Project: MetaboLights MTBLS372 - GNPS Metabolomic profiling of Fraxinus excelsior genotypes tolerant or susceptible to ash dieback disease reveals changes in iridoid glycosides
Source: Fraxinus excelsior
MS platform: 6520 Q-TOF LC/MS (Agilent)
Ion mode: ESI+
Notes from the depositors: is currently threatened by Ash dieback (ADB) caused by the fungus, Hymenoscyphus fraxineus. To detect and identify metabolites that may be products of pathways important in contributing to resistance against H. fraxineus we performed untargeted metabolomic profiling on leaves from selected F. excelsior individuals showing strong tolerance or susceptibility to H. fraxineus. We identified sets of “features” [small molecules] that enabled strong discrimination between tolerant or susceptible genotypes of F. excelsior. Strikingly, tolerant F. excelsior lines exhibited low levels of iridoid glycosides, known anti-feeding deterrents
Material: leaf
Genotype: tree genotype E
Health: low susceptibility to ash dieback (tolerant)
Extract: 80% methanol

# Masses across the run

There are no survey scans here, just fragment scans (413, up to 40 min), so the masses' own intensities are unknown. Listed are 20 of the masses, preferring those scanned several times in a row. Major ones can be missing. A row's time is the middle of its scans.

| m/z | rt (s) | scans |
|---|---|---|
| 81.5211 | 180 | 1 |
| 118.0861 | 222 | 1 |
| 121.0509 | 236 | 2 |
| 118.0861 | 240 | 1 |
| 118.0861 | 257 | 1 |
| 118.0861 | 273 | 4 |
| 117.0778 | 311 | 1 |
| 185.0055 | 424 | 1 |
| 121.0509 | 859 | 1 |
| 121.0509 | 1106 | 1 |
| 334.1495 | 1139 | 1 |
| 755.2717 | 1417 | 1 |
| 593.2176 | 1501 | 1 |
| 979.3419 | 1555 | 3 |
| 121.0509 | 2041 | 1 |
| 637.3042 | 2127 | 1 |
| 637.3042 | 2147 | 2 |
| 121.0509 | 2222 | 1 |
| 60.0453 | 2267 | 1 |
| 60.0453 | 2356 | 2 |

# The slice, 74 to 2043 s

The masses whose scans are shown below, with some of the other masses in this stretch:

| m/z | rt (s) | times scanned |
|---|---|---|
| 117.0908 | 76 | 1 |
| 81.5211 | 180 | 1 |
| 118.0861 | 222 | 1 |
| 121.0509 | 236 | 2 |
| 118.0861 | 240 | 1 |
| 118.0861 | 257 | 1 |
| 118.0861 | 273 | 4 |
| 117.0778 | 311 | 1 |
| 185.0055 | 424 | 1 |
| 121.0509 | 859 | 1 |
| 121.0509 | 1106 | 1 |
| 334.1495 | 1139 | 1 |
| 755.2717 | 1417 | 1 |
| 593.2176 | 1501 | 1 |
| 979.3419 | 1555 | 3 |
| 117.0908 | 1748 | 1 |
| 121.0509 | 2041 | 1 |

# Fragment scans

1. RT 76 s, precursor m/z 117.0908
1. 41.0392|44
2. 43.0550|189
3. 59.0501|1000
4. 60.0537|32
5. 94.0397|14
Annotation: Tentative composition C6H13O2+. The call may need more than this one scan.

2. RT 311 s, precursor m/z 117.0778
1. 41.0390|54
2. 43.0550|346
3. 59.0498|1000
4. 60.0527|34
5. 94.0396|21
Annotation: Low-mass fragments fit 59.0498 C3H7O+, 43.0550 C3H7+, 41.0390 C3H5+.

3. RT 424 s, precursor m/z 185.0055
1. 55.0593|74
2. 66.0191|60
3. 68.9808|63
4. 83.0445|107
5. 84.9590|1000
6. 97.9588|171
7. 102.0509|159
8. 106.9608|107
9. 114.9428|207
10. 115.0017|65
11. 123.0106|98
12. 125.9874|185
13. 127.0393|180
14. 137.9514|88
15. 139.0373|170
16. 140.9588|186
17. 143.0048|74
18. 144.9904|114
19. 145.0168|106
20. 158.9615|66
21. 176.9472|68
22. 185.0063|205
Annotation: Low-mass fragments fit 115.0017 C4H3O4+.

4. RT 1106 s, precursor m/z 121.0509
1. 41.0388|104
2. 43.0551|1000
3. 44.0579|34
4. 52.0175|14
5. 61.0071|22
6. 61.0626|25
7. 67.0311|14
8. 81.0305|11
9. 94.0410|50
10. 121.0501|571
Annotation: Tentative composition C5H5N4+. The call may need more than this one scan. Some main peaks are unassigned, so the spectrum may be mixed.

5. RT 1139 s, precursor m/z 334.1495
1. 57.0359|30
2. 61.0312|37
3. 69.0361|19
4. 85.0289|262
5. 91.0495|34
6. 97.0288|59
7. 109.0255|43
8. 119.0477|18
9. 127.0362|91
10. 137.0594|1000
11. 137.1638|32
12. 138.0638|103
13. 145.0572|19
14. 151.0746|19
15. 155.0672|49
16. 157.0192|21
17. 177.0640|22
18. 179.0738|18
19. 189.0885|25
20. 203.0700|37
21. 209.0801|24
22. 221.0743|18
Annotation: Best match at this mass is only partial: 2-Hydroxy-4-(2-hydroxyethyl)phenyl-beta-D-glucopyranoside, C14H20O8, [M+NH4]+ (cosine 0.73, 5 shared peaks). Low-mass fragments fit 97.0288 C5H5O2+, 85.0289 C4H5O2+.

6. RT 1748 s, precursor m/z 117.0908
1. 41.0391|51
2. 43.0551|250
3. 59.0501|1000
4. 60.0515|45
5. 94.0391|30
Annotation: Tentative composition C6H13O2+. The call may need more than this one scan.

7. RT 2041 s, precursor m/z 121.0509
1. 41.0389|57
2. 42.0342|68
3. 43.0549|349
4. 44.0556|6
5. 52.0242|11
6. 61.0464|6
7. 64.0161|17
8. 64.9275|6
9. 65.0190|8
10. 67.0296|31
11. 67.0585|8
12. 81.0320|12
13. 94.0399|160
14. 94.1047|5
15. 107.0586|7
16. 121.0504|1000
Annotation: The ion is C5H5N4+.

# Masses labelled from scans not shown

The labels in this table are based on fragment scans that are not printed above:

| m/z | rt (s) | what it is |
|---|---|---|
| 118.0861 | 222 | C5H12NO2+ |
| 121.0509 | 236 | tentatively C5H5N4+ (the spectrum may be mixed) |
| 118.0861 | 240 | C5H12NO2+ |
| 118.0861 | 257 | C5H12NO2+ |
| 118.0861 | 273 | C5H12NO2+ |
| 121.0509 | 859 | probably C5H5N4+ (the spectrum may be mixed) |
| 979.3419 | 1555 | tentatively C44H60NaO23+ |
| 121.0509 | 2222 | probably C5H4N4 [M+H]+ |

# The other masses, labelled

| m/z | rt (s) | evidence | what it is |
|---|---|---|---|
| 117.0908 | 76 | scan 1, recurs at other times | tentatively C6H13O2+ (perhaps background, or a peak's tail) |
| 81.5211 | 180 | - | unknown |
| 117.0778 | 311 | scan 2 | unknown |
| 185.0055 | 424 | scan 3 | unknown |
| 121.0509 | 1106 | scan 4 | tentatively C5H5N4+ (the spectrum may be mixed) |
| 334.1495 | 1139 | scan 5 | unknown |
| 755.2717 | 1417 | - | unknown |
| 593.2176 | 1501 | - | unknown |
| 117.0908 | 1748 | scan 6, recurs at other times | tentatively C6H13O2+ (perhaps background, or a peak's tail) |
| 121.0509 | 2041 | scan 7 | probably C5H5N4+ |
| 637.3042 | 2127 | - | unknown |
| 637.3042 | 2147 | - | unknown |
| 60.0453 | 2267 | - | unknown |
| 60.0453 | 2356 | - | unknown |